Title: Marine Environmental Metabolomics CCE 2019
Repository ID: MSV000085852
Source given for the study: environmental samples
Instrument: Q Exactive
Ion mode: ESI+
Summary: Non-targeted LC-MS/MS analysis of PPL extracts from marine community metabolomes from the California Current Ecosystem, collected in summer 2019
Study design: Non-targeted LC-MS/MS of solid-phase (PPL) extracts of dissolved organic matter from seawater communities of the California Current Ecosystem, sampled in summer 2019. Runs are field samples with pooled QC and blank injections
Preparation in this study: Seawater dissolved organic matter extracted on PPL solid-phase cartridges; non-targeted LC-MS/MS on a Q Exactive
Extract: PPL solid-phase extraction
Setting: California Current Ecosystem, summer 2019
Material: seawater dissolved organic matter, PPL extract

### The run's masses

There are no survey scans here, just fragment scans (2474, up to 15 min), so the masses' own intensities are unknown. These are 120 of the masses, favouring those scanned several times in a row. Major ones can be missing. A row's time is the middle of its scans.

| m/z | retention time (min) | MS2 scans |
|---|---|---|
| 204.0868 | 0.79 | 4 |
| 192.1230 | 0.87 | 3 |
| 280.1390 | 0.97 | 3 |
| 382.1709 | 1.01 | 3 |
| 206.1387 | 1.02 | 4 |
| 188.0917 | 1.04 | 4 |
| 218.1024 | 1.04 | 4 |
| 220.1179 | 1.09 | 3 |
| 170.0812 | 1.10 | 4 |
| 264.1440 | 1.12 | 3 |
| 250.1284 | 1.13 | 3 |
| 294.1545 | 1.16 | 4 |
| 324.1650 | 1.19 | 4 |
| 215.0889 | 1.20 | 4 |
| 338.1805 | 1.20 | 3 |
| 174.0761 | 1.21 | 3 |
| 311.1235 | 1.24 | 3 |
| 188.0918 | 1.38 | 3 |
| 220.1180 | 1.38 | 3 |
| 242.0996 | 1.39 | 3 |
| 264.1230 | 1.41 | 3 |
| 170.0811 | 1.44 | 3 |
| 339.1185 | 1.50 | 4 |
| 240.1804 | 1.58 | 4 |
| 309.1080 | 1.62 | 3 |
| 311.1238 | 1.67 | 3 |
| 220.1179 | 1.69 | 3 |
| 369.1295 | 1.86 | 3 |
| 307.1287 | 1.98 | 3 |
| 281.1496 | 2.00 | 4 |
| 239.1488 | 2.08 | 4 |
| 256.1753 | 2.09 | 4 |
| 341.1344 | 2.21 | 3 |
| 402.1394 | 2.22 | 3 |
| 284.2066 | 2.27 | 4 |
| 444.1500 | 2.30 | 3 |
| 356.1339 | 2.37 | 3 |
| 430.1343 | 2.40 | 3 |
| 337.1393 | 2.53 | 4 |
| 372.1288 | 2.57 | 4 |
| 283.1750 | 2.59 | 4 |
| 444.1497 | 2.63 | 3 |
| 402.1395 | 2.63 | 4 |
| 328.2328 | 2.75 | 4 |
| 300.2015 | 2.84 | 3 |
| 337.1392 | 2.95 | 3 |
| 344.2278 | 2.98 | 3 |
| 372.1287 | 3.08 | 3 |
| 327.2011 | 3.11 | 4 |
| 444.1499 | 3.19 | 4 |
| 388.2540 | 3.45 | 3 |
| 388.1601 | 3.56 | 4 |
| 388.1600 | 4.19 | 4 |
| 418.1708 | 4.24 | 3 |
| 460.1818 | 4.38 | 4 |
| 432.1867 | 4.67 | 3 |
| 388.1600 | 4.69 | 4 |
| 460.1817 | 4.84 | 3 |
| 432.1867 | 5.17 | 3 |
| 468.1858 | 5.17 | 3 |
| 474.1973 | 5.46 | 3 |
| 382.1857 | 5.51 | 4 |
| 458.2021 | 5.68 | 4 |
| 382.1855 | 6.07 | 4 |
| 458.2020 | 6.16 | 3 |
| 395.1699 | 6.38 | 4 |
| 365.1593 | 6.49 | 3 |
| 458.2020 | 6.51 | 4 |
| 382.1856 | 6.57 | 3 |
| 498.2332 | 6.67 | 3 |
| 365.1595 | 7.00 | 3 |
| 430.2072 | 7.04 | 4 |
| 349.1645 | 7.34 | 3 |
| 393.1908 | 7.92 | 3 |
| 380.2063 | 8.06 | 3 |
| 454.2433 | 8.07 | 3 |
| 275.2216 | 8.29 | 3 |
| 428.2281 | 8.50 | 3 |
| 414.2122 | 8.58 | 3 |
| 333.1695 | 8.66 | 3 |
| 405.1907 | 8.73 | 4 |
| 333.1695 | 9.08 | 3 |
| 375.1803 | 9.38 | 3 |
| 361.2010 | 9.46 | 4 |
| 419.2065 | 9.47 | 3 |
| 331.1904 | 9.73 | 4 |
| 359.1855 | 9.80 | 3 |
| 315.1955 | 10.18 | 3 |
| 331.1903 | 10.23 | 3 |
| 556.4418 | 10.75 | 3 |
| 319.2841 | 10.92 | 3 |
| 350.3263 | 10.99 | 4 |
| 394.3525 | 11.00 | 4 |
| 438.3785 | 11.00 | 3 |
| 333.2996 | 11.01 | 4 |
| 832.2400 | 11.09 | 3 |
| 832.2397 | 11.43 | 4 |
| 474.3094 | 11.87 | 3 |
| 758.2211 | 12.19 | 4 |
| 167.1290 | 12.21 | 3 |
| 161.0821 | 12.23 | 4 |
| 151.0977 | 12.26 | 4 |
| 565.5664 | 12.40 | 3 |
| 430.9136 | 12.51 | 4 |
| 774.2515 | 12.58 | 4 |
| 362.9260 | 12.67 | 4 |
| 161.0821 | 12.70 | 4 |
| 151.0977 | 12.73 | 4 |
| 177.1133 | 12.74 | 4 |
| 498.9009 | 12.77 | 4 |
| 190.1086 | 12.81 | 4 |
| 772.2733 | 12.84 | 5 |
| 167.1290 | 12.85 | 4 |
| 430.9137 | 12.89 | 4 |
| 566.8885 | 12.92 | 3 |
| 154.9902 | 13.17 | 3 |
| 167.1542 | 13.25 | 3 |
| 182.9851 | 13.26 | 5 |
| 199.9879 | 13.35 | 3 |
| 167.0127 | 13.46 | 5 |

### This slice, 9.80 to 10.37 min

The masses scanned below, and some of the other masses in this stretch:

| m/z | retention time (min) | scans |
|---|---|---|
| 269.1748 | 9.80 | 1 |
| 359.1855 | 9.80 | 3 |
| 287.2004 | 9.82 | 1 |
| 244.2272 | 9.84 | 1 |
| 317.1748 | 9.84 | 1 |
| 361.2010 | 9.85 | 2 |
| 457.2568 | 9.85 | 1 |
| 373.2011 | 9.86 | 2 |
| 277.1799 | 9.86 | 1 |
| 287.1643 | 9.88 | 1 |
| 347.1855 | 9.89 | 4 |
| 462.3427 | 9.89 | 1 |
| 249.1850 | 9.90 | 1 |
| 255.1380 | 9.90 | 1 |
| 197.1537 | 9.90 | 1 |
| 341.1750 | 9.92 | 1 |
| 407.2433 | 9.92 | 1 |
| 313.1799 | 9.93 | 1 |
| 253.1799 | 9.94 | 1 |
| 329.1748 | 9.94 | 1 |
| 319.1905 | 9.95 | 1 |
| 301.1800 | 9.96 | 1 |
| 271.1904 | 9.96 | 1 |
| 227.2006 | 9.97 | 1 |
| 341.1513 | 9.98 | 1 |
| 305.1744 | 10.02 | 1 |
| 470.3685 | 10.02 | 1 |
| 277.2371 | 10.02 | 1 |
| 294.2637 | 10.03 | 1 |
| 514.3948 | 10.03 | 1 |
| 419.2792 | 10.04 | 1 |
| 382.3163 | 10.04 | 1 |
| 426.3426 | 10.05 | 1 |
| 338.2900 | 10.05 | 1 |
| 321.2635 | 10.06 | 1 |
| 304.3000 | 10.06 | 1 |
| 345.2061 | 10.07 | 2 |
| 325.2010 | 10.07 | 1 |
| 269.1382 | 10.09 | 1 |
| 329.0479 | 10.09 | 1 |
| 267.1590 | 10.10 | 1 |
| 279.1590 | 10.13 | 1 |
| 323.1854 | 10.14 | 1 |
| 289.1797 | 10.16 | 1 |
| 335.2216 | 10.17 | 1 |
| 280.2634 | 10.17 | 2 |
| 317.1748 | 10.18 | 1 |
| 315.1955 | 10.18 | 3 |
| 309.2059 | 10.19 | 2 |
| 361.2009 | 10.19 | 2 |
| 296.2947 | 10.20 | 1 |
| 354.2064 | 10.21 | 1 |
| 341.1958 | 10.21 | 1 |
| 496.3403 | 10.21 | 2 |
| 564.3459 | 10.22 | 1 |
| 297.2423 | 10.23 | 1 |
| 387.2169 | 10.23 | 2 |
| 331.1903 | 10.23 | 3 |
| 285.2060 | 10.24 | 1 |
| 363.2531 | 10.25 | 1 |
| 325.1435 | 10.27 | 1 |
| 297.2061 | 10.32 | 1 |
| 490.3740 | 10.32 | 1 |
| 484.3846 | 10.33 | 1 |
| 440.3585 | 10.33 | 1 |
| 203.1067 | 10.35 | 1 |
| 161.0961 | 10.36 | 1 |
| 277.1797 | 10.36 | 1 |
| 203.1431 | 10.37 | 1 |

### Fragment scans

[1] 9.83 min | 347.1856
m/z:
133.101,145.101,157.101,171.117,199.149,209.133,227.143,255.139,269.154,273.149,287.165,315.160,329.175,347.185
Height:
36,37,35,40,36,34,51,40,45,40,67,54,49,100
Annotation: Composition C20H27O5+; not identified further. Estimated probability 1.00.
Assigned peaks:
  347.185 C20H27O5+ precursor
  329.175 C20H25O4+ (loss of H2O)
  315.160 C19H23O4+ (loss of CH4O)
  287.165 C18H23O3+ (loss of C2H4O2)
  273.149 C17H21O3+ (loss of C3H6O2)
  269.154 C18H21O2+ (loss of C2H6O3)
  255.139 C17H19O2+ (loss of C3H8O3)
  227.143 C16H19O+ (loss of C4H8O4)
  209.133 C16H17+ (loss of C4H10O5)
  199.149 C15H19+ (loss of C5H8O5)
  171.117 C13H15+ (loss of C7H12O5)
  157.101 C12H13+ (loss of C8H14O5)
  145.101 C11H13+
  133.101 C10H13+

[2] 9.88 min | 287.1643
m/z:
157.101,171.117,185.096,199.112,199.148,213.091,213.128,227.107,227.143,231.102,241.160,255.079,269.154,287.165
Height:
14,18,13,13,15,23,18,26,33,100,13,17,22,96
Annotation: Composition C18H23O3+; not identified further. Estimated probability 1.00.
Assigned peaks:
  287.165 C18H23O3+ precursor
  269.154 C18H21O2+ (loss of H2O)
  241.160 C17H21O+ (loss of CH2O2)
  231.102 C14H15O3+ (loss of C4H8)
  227.143 C16H19O+ (loss of C2H4O2)
  227.107 C15H15O2+ (loss of C3H8O)
  213.128 C15H17O+ (loss of C3H6O2)
  213.091 C14H13O2+ (loss of C4H10O)
  199.148 C15H19+ (loss of C3H4O3)
  199.112 C14H15O+ (loss of C4H8O2)
  185.096 C13H13O+ (loss of C5H10O2)
  171.117 C13H15+ (loss of C5H8O3)
  157.101 C12H13+ (loss of C6H10O3)

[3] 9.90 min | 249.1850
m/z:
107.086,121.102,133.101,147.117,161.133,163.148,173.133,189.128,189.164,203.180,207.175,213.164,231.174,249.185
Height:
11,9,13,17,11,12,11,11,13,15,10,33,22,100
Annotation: Composition C16H25O2+; not identified further. Estimated probability 1.00.
Assigned peaks:
  249.185 C16H25O2+ precursor
  231.174 C16H23O+ (loss of H2O)
  213.164 C16H21+ (loss of 2 H2O)
  207.175 C14H23O+ (loss of C2H2O)
  203.180 C15H23+ (loss of CH2O2)
  189.164 C14H21+ (loss of C2H4O2)
  189.128 C13H17O+ (loss of C3H8O)
  173.133 C13H17+ (loss of C3H8O2)
  163.148 C12H19+ (loss of C4H6O2)
  161.133 C12H17+ (loss of C4H8O2)
  147.117 C11H15+ (loss of C5H10O2)
  133.101 C10H13+ (loss of C6H12O2)
  121.102 C9H13+ (loss of C7H12O2)
  107.086 C8H11+ (loss of C8H14O2)

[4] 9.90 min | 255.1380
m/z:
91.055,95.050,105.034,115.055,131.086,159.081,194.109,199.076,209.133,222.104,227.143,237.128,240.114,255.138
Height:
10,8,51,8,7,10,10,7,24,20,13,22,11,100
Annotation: Composition C17H19O2+; not identified further. Estimated probability 1.00.
Assigned peaks:
  255.138 C17H19O2+ precursor
  240.114 C16H16O2+•
  237.128 C17H17O+ (loss of H2O)
  227.143 C16H19O+ (loss of CO)
  222.104 C16H14O+•
  209.133 C16H17+ (loss of CH2O2)
  199.076 C13H11O2+ (loss of C4H8)
  194.109 C15H14+•
  159.081 C11H11O+ (loss of C6H8O)
  131.086 C10H11+ (loss of C7H8O2)
  115.055 C9H7+ (loss of C8H12O2)
  105.034 C7H5O+ (loss of C10H14O)
  95.050 C6H7O+ (loss of C11H12O)
  91.055 C7H7+ (loss of C10H12O2)

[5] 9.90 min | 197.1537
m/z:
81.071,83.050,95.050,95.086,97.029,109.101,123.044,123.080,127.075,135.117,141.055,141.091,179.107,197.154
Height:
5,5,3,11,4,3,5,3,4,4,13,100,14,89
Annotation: Composition C12H21O2+; not identified further. Estimated probability 1.00.
Assigned peaks:
  197.154 C12H21O2+ precursor
  141.091 C8H13O2+ (loss of C4H8)
  95.086 C7H11+ (loss of C5H10O2)
  83.050 C5H7O+ (loss of C7H14O)
  81.071 C6H9+ (loss of C6H12O2)

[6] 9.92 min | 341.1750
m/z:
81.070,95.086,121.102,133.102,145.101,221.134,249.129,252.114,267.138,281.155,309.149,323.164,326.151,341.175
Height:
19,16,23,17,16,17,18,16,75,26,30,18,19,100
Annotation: Composition C21H25O4+; not identified further. Estimated probability 0.99.
Assigned peaks:
  341.175 C21H25O4+ precursor
  323.164 C21H23O3+ (loss of H2O)
  309.149 C20H21O3+ (loss of CH4O)
  281.155 C19H21O2+ (loss of C2H4O2)
  267.138 C18H19O2+ (loss of C3H6O2)
  252.114 C17H16O2+•
  249.129 C18H17O+ (loss of C3H8O3)
  221.134 C17H17+ (loss of C4H8O4)
  145.101 C11H13+ (loss of C10H12O4)
  133.102 C10H13+
  121.102 C9H13+
  95.086 C7H11+
  81.070 C6H9+

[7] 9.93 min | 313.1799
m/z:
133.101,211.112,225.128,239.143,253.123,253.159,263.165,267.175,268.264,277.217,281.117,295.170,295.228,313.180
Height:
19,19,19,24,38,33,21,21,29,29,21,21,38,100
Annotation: Composition C20H25O3+; not identified further. Estimated probability 0.99.
Assigned peaks:
  313.180 C20H25O3+ precursor
  295.170 C20H23O2+ (loss of H2O)
  267.175 C19H23O+ (loss of CH2O2)
  263.165 C16H23O3+ (loss of C4H2)
  253.159 C18H21O+ (loss of C2H4O2)
  253.123 C17H17O2+ (loss of C3H8O)
  239.143 C17H19O+ (loss of C3H6O2)
  225.128 C16H17O+ (loss of C4H8O2)
  211.112 C15H15O+ (loss of C5H10O2)
  133.101 C10H13+ (loss of C10H12O3)

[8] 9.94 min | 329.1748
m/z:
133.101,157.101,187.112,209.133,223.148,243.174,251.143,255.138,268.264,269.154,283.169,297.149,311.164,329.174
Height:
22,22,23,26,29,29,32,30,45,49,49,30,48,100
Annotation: Composition C20H25O4+; not identified further. Estimated probability 1.00.
Assigned peaks:
  329.174 C20H25O4+ precursor
  311.164 C20H23O3+ (loss of H2O)
  297.149 C19H21O3+ (loss of CH4O)
  269.154 C18H21O2+ (loss of C2H4O2)
  255.138 C17H19O2+ (loss of C3H6O2)
  251.143 C18H19O+ (loss of C2H6O3)
  243.174 C17H23O+ (loss of C3H2O3)
  223.148 C17H19+ (loss of C3H6O4)
  209.133 C16H17+ (loss of C4H8O4)
  187.112 C13H15O+ (loss of C7H10O3)
  157.101 C12H13+ (loss of C8H12O4)
  133.101 C10H13+ (loss of C10H12O4)

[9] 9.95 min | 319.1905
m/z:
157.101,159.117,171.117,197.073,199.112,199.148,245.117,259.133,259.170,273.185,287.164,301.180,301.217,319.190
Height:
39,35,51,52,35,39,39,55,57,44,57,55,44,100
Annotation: Composition C19H27O4+; not identified further. Estimated probability 1.00.
Assigned peaks:
  319.190 C19H27O4+ precursor
  301.180 C19H25O3+ (loss of H2O)
  273.185 C18H25O2+ (loss of CH2O2)
  259.170 C17H23O2+ (loss of C2H4O2)
  259.133 C16H19O3+ (loss of C3H8O)
  245.117 C15H17O3+ (loss of C4H10O)
  199.148 C15H19+ (loss of C4H8O4)
  199.112 C14H15O+ (loss of C5H12O3)
  171.117 C13H15+ (loss of C6H12O4)
  159.117 C12H15+ (loss of C7H12O4)
  157.101 C12H13+ (loss of C7H14O4)

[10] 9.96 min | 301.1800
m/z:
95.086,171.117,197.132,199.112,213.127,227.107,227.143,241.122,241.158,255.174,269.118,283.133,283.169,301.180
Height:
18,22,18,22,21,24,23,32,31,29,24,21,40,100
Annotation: Composition C19H25O3+; not identified further. Estimated probability 1.00.
Assigned peaks:
  301.180 C19H25O3+ precursor
  283.169 C19H23O2+ (loss of H2O)
  255.174 C18H23O+ (loss of CH2O2)
  241.158 C17H21O+ (loss of C2H4O2)
  241.122 C16H17O2+ (loss of C3H8O)
  227.143 C16H19O+ (loss of C3H6O2)
  227.107 C15H15O2+ (loss of C4H10O)
  213.127 C15H17O+ (loss of C4H8O2)
  199.112 C14H15O+ (loss of C5H10O2)
  197.132 C15H17+ (loss of C4H8O3)
  171.117 C13H15+ (loss of C6H10O3)
  95.086 C7H11+

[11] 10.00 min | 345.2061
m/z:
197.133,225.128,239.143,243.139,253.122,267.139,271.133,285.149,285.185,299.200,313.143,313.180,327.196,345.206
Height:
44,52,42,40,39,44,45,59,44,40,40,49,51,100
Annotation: Composition C21H29O4+; not identified further. Estimated probability 1.00.
Assigned peaks:
  345.206 C21H29O4+ precursor
  327.196 C21H27O3+ (loss of H2O)
  313.180 C20H25O3+ (loss of CH4O)
  299.200 C20H27O2+ (loss of CH2O2)
  285.185 C19H25O2+ (loss of C2H4O2)
  285.149 C18H21O3+ (loss of C3H8O)
  271.133 C17H19O3+ (loss of C4H10O)
  267.139 C18H19O2+
  243.139 C16H19O2+ (loss of C5H10O2)
  239.143 C17H19O+ (loss of C4H10O3)
  225.128 C16H17O+ (loss of C5H12O3)
  197.133 C15H17+ (loss of C6H12O4)

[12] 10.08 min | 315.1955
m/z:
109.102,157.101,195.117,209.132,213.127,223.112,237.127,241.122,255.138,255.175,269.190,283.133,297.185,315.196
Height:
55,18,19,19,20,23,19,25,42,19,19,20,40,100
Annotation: Composition C20H27O3+; not identified further. Estimated probability 1.00.
Assigned peaks:
  315.196 C20H27O3+ precursor
  297.185 C20H25O2+ (loss of H2O)
  269.190 C19H25O+ (loss of CH2O2)
  255.175 C18H23O+ (loss of C2H4O2)
  255.138 C17H19O2+ (loss of C3H8O)
  237.127 C17H17O+
  213.127 C15H17O+ (loss of C5H10O2)
  209.132 C16H17+ (loss of C4H10O3)
  195.117 C15H15+ (loss of C5H12O3)
  157.101 C12H13+ (loss of C8H14O3)
  109.102 C8H13+

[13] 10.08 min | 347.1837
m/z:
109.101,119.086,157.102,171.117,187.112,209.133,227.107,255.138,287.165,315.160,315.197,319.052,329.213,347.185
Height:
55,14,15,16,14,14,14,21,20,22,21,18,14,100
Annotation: Composition C20H27O5+; not identified further. Estimated probability 1.00.
Assigned peaks:
  347.185 C20H27O5+ precursor
  315.160 C19H23O4+ (loss of CH4O)
  287.165 C18H23O3+ (loss of C2H4O2)
  255.138 C17H19O2+ (loss of C3H8O3)
  227.107 C15H15O2+ (loss of C5H12O3)
  209.133 C16H17+ (loss of C4H10O5)
  187.112 C13H15O+ (loss of C7H12O4)
  171.117 C13H15+ (loss of C7H12O5)
  157.102 C12H13+ (loss of C8H14O5)
  119.086 C9H11+
  109.101 C8H13+

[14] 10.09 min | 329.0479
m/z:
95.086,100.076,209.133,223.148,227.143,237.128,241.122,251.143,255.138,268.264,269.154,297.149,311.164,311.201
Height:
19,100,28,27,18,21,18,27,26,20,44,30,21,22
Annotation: By mass alone: 100.076 C5H10NO+, 95.086 C7H11+. Formula: undetermined. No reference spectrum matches.

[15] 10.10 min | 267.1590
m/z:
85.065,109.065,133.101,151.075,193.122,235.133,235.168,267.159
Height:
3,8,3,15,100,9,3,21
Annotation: Likely formula C15H22O4 ([M+H]+, ion C15H23O4+). Estimated probability 0.95.
Assigned peaks:
  267.159 C15H23O4+ precursor
  235.133 C14H19O3+ (loss of CH4O)
  193.122 C12H17O2+ (loss of C3H6O2)
  151.075 C9H11O2+ (loss of C6H12O2)
  109.065 C7H9O+ (loss of C8H14O3)

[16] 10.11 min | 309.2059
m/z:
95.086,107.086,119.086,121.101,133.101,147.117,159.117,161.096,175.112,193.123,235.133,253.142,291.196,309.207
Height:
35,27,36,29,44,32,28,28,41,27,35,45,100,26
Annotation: Composition C18H29O4+; not identified further. Estimated probability 0.95.
Assigned peaks:
  309.207 C18H29O4+ precursor
  291.196 C18H27O3+ (loss of H2O)
  235.133 C14H19O3+ (loss of C4H10O)
  193.123 C12H17O2+ (loss of C6H12O2)
  175.112 C12H15O+ (loss of C6H14O3)
  161.096 C11H13O+ (loss of C7H16O3)
  159.117 C12H15+ (loss of C6H14O4)
  147.117 C11H15+ (loss of C7H14O4)
  133.101 C10H13+ (loss of C8H16O4)
  121.101 C9H13+ (loss of C9H16O4)
  119.086 C9H11+ (loss of C9H18O4)
  107.086 C8H11+
  95.086 C7H11+

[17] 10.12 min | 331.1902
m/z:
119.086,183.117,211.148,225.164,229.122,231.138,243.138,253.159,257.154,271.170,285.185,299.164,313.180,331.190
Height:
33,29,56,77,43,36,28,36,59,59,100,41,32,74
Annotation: Composition C20H27O4+; not identified further. Estimated probability 1.00.
Assigned peaks:
  331.190 C20H27O4+ precursor
  313.180 C20H25O3+ (loss of H2O)
  299.164 C19H23O3+ (loss of CH4O)
  285.185 C19H25O2+ (loss of CH2O2)
  271.170 C18H23O2+ (loss of C2H4O2)
  257.154 C17H21O2+ (loss of C3H6O2)
  253.159 C18H21O+ (loss of C2H6O3)
  243.138 C16H19O2+ (loss of C4H8O2)
  231.138 C15H19O2+ (loss of C5H8O2)
  225.164 C17H21+ (loss of C3H6O4)
  211.148 C16H19+ (loss of C4H8O4)
  183.117 C14H15+ (loss of C6H12O4)
  119.086 C9H11+

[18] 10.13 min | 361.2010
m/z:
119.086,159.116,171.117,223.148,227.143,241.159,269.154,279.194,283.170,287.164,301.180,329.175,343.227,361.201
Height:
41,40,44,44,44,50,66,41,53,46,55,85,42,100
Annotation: Composition C21H29O5+; not identified further. Estimated probability 1.00.
Assigned peaks:
  361.201 C21H29O5+ precursor
  329.175 C20H25O4+ (loss of CH4O)
  301.180 C19H25O3+ (loss of C2H4O2)
  283.170 C19H23O2+ (loss of C2H6O3)
  269.154 C18H21O2+ (loss of C3H8O3)
  241.159 C17H21O+ (loss of C4H8O4)
  227.143 C16H19O+ (loss of C5H10O4)
  223.148 C17H19+ (loss of C4H10O5)
  171.117 C13H15+ (loss of C8H14O5)
  159.116 C12H15+
  119.086 C9H11+

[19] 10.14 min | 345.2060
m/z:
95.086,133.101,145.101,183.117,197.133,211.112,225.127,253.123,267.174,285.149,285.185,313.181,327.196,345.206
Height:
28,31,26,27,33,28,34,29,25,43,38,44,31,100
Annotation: Composition C21H29O4+; not identified further. Estimated probability 1.00.
Assigned peaks:
  345.206 C21H29O4+ precursor
  327.196 C21H27O3+ (loss of H2O)
  313.181 C20H25O3+ (loss of CH4O)
  285.185 C19H25O2+ (loss of C2H4O2)
  285.149 C18H21O3+ (loss of C3H8O)
  225.127 C16H17O+ (loss of C5H12O3)
  211.112 C15H15O+ (loss of C6H14O3)
  197.133 C15H17+ (loss of C6H12O4)
  183.117 C14H15+ (loss of C7H14O4)
  145.101 C11H13+
  133.101 C10H13+
  95.086 C7H11+

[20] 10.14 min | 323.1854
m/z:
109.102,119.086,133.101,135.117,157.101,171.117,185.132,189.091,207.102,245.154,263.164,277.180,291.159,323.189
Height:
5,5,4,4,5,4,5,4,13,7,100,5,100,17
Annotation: Likely formula C18H26O5 ([M+H]+, ion C18H27O5+). Estimated probability 0.92.
Assigned peaks:
  323.189 C18H27O5+ precursor
  291.159 C17H23O4+ (loss of CH4O)
  277.180 C17H25O3+ (loss of CH2O2)
  263.164 C16H23O3+ (loss of C2H4O2)
  245.154 C16H21O2+ (loss of C2H6O3)
  207.102 C12H15O3+ (loss of C6H12O2)
  189.091 C12H13O2+ (loss of C6H14O3)
  185.132 C14H17+ (loss of C4H10O5)
  171.117 C13H15+ (loss of C5H12O5)
  157.101 C12H13+ (loss of C6H14O5)
  135.117 C10H15+ (loss of C8H12O5)
  133.101 C10H13+ (loss of C8H14O5)
  119.086 C9H11+
  109.102 C8H13+

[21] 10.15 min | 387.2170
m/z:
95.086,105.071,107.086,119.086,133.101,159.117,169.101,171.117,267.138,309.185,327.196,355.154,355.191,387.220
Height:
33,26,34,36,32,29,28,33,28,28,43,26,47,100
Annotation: Composition C23H31O5+; not identified further. Estimated probability 0.99.
Assigned peaks:
  387.220 C23H31O5+ precursor
  355.191 C22H27O4+ (loss of CH4O)
  327.196 C21H27O3+ (loss of C2H4O2)
  267.138 C18H19O2+ (loss of C5H12O3)
  171.117 C13H15+
  169.101 C13H13+
  159.117 C12H15+
  133.101 C10H13+
  119.086 C9H11+
  107.086 C8H11+
  105.071 C8H9+
  95.086 C7H11+

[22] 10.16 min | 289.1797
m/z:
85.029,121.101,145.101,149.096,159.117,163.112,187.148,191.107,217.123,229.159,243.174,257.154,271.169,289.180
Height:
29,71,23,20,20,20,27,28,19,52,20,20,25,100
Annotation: Composition C18H25O3+; not identified further. Estimated probability 1.00.
Assigned peaks:
  289.180 C18H25O3+ precursor
  271.169 C18H23O2+ (loss of H2O)
  257.154 C17H21O2+ (loss of CH4O)
  243.174 C17H23O+ (loss of CH2O2)
  229.159 C16H21O+ (loss of C2H4O2)
  217.123 C14H17O2+ (loss of C4H8O)
  191.107 C12H15O2+ (loss of C6H10O)
  187.148 C14H19+ (loss of C4H6O3)
  163.112 C11H15O+ (loss of C7H10O2)
  159.117 C12H15+ (loss of C6H10O3)
  149.096 C10H13O+ (loss of C8H12O2)
  145.101 C11H13+ (loss of C7H12O3)
  121.101 C9H13+ (loss of C9H12O3)
  85.029 C4H5O2+

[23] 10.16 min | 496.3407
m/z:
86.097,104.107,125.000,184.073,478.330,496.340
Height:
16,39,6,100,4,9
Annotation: Level 3: LPC 16:0 | C24H50NO7P | [M+H]+.
Assigned peaks:
  496.340 C24H51NO7P+ precursor
  478.330 C24H49NO6P+ (loss of H2O)
  184.073 C5H15NO4P+
  125.000 C2H6O4P+
  104.107 C5H14NO+
  86.097 C5H12N+

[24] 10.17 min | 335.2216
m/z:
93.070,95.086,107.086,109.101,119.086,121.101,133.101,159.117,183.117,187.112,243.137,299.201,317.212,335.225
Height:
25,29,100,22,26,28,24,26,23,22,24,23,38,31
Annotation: Likely formula C20H30O4 ([M+H]+, ion C20H31O4+). Estimated probability 0.73.
Assigned peaks:
  335.225 C20H31O4+ precursor
  317.212 C20H29O3+ (loss of H2O)
  299.201 C20H27O2+ (loss of 2 H2O)
  187.112 C13H15O+ (loss of C7H16O3)
  183.117 C14H15+
  159.117 C12H15+ (loss of C8H16O4)
  133.101 C10H13+
  121.101 C9H13+
  119.086 C9H11+
  109.101 C8H13+
  107.086 C8H11+
  95.086 C7H11+
  93.070 C7H9+

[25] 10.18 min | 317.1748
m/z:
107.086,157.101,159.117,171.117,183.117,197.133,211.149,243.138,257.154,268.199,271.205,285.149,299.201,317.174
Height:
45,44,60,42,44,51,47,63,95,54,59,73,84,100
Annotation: Composition C19H25O4+; not identified further. Estimated probability 1.00.
Assigned peaks:
  317.174 C19H25O4+ precursor
  285.149 C18H21O3+ (loss of CH4O)
  257.154 C17H21O2+ (loss of C2H4O2)
  243.138 C16H19O2+ (loss of C3H6O2)
  211.149 C16H19+ (loss of C3H6O4)
  197.133 C15H17+ (loss of C4H8O4)
  183.117 C14H15+ (loss of C5H10O4)
  171.117 C13H15+ (loss of C6H10O4)
  159.117 C12H15+ (loss of C7H10O4)
  157.101 C12H13+ (loss of C7H12O4)
  107.086 C8H11+

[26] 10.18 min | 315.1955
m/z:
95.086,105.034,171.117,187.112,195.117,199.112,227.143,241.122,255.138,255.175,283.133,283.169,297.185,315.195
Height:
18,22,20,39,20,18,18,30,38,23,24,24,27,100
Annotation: Composition C20H27O3+; not identified further. Estimated probability 0.99.
Assigned peaks:
  315.195 C20H27O3+ precursor
  297.185 C20H25O2+ (loss of H2O)
  283.169 C19H23O2+ (loss of CH4O)
  255.175 C18H23O+ (loss of C2H4O2)
  255.138 C17H19O2+ (loss of C3H8O)
  241.122 C16H17O2+ (loss of C4H10O)
  227.143 C16H19O+ (loss of C4H8O2)
  199.112 C14H15O+ (loss of C6H12O2)
  195.117 C15H15+ (loss of C5H12O3)
  187.112 C13H15O+ (loss of C7H12O2)
  171.117 C13H15+ (loss of C7H12O3)
  105.034 C7H5O+
  95.086 C7H11+

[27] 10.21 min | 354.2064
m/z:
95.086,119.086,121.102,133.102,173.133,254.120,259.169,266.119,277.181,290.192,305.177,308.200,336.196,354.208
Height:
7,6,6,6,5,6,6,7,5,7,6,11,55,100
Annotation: Composition C22H28NO3+; not identified further. Estimated probability 1.00.
Assigned peaks:
  354.208 C22H28NO3+ precursor
  336.196 C22H26NO2+ (loss of H2O)
  290.192 C21H24N+ (loss of CH2O2 + H2O)
  277.181 C17H25O3+ (loss of C5H3N)
  266.119 C17H16NO2+ (loss of C5H12O)
  259.169 C17H23O2+ (loss of C5H5NO)
  173.133 C13H17+ (loss of C9H11NO3)
  133.102 C10H13+
  121.102 C9H13+
  119.086 C9H11+
  95.086 C7H11+

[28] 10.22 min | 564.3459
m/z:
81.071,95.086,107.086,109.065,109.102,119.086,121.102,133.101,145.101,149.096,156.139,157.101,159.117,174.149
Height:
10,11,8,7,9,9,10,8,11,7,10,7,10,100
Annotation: By mass alone: 159.117 C12H15+, 157.101 C12H13+, 156.139 C9H18NO+, 149.096 C10H13O+, 145.101 C11H13+, 133.101 C10H13+, 121.102 C9H13+, 119.086 C9H11+, 109.102 C8H13+, 109.065 C7H9O+, 107.086 C8H11+, 95.086 C7H11+, 81.071 C6H9+. Formula candidates: C31H51NO6P+, score 0.12; C30H50N3O5S+, score 0.09. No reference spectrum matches.

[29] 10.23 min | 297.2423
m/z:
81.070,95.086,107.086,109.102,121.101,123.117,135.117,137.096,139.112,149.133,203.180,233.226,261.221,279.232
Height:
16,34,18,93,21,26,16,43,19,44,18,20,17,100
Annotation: Likely formula C18H32O3 ([M+H]+, ion C18H33O3+). Estimated probability 0.76.
Assigned peaks:
  279.232 C18H31O2+ (loss of H2O)
  261.221 C18H29O+ (loss of 2 H2O)
  233.226 C17H29+ (loss of CH2O2 + H2O)
  203.180 C15H23+
  149.133 C11H17+ (loss of C7H16O3)
  139.112 C9H15O+ (loss of C9H18O2)
  137.096 C9H13O+ (loss of C9H20O2)
  135.117 C10H15+ (loss of C8H18O3)
  123.117 C9H15+ (loss of C9H18O3)
  121.101 C9H13+ (loss of C9H20O3)
  109.102 C8H13+ (loss of C10H20O3)
  107.086 C8H11+ (loss of C10H22O3)
  95.086 C7H11+
  81.070 C6H9+

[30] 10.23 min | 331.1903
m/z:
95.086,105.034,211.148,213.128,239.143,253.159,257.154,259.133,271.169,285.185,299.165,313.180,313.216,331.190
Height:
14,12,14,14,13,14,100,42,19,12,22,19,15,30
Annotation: Composition C20H27O4+; not identified further. Estimated probability 1.00.
Assigned peaks:
  331.190 C20H27O4+ precursor
  313.180 C20H25O3+ (loss of H2O)
  299.165 C19H23O3+ (loss of CH4O)
  285.185 C19H25O2+ (loss of CH2O2)
  271.169 C18H23O2+ (loss of C2H4O2)
  259.133 C16H19O3+ (loss of C4H8O)
  257.154 C17H21O2+ (loss of C3H6O2)
  253.159 C18H21O+ (loss of C2H6O3)
  239.143 C17H19O+ (loss of C3H8O3)
  213.128 C15H17O+ (loss of C5H10O3)
  211.148 C16H19+ (loss of C4H8O4)
  105.034 C7H5O+
  95.086 C7H11+

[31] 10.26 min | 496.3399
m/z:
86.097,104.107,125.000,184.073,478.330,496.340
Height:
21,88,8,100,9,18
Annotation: Lipid: LPC 16:0 (C24H50NO7P, [M+H]+).
Assigned peaks:
  496.340 C24H51NO7P+ precursor
  478.330 C24H49NO6P+ (loss of H2O)
  184.073 C5H15NO4P+
  125.000 C2H6O4P+
  104.107 C5H14NO+
  86.097 C5H12N+

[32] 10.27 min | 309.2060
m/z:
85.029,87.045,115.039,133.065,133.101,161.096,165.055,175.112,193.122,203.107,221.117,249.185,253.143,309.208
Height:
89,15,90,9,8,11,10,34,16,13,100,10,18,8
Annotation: Composition C18H29O4+; not identified further. Estimated probability 0.97.
Assigned peaks:
  309.208 C18H29O4+ precursor
  253.143 C14H21O4+ (loss of C4H8)
  249.185 C16H25O2+ (loss of C2H4O2)
  221.117 C13H17O3+ (loss of C5H12O)
  193.122 C12H17O2+ (loss of C6H12O2)
  175.112 C12H15O+ (loss of C6H14O3)
  165.055 C9H9O3+ (loss of C9H20O)
  161.096 C11H13O+ (loss of C7H16O3)
  133.101 C10H13+ (loss of C8H16O4)
  133.065 C9H9O+ (loss of C9H20O3)
  115.039 C5H7O3+ (loss of C13H22O)
  87.045 C4H7O2+
  85.029 C4H5O2+

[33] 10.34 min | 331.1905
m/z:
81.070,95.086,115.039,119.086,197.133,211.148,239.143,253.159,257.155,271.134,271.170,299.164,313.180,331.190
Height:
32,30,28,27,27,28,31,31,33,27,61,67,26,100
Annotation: Composition C20H27O4+; not identified further. Estimated probability 1.00.
Assigned peaks:
  331.190 C20H27O4+ precursor
  313.180 C20H25O3+ (loss of H2O)
  299.164 C19H23O3+ (loss of CH4O)
  271.170 C18H23O2+ (loss of C2H4O2)
  271.134 C17H19O3+ (loss of C3H8O)
  257.155 C17H21O2+ (loss of C3H6O2)
  253.159 C18H21O+ (loss of C2H6O3)
  197.133 C15H17+ (loss of C5H10O4)
  119.086 C9H11+
  115.039 C5H7O3+
  95.086 C7H11+
  81.070 C6H9+

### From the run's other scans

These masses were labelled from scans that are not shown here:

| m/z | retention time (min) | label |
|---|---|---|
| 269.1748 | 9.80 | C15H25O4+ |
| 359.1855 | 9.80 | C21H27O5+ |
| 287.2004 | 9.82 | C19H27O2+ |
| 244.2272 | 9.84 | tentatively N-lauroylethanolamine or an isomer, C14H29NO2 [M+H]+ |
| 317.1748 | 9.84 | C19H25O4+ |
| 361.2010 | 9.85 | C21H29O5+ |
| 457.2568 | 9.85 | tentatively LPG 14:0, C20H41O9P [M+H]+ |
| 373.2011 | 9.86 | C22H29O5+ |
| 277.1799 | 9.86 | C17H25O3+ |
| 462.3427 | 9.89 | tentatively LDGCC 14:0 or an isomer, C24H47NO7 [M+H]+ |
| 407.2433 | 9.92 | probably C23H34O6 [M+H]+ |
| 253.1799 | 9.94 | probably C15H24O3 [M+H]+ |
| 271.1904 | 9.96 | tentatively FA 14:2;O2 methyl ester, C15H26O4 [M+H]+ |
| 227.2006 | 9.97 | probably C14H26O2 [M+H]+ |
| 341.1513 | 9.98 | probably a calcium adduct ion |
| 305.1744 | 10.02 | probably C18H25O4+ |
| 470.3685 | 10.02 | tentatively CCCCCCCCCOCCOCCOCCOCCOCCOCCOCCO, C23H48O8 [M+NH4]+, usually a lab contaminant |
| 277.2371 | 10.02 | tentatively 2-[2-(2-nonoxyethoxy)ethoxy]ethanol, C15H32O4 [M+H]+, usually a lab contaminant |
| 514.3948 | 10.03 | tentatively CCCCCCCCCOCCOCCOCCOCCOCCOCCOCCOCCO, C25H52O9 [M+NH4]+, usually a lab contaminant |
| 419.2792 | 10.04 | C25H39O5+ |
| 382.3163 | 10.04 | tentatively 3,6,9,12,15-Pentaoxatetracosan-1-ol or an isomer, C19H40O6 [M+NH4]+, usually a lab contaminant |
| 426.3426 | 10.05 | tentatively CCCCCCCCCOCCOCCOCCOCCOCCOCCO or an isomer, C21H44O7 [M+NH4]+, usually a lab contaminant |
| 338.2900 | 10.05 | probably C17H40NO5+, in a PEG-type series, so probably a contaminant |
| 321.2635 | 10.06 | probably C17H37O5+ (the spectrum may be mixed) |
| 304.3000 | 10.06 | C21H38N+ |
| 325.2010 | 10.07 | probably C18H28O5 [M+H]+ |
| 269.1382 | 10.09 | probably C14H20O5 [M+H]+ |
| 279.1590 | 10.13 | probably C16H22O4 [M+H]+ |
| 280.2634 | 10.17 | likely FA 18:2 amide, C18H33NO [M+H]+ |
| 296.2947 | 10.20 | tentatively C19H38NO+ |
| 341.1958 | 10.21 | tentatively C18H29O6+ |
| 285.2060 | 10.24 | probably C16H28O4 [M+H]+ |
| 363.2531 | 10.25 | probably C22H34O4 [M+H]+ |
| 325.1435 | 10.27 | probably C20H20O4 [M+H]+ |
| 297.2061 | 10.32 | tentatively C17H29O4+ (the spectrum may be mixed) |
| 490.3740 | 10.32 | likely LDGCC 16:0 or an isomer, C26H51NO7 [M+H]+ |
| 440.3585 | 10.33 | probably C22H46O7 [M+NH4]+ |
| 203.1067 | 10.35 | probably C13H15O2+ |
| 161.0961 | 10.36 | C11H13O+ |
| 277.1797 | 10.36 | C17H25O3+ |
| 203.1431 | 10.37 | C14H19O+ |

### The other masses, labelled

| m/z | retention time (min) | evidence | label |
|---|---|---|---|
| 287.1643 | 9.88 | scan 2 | C18H23O3+ |
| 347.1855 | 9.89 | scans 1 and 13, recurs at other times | C20H27O5+ (perhaps background, or a peak's tail) |
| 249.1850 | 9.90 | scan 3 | C16H25O2+ |
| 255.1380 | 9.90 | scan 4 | C17H19O2+ |
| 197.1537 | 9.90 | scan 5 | C12H21O2+ |
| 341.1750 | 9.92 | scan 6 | C21H25O4+ |
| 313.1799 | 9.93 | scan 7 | C20H25O3+ |
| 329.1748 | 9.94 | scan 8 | C20H25O4+ |
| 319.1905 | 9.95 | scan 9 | C19H27O4+ |
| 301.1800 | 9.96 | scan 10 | C19H25O3+ |
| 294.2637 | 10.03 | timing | probably [M+NH4]+ of the molecule that gives 277.2371 (tentatively 2-[2-(2-nonoxyethoxy)ethoxy]ethanol), usually a lab contaminant |
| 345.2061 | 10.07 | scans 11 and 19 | C21H29O4+ |
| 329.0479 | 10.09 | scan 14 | unknown |
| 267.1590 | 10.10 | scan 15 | probably C15H22O4 [M+H]+ |
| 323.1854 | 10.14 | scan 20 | probably C18H26O5 [M+H]+ |
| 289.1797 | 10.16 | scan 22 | C18H25O3+ |
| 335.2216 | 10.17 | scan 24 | probably C20H30O4 [M+H]+ |
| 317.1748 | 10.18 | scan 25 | C19H25O4+ |
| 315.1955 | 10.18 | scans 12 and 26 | C20H27O3+ |
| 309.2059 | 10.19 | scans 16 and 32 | C18H29O4+ |
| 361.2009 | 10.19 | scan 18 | C21H29O5+ |
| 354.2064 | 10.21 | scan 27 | C22H28NO3+ |
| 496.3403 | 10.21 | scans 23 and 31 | LPC 16:0, C24H50NO7P [M+H]+ |
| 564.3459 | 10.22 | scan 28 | unknown |
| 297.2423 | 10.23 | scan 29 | probably C18H32O3 [M+H]+ |
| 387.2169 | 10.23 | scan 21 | C23H31O5+ |
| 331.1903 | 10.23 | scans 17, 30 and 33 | C20H27O4+ |
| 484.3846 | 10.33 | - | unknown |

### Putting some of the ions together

- At 10.02 min, 2 masses probably come from one molecule, tentatively 2-[2-(2-nonoxyethoxy)ethoxy]ethanol (C15H32O4), usually a lab contaminant: 277.2371 [M+H]+ and 294.2637 [M+NH4]+.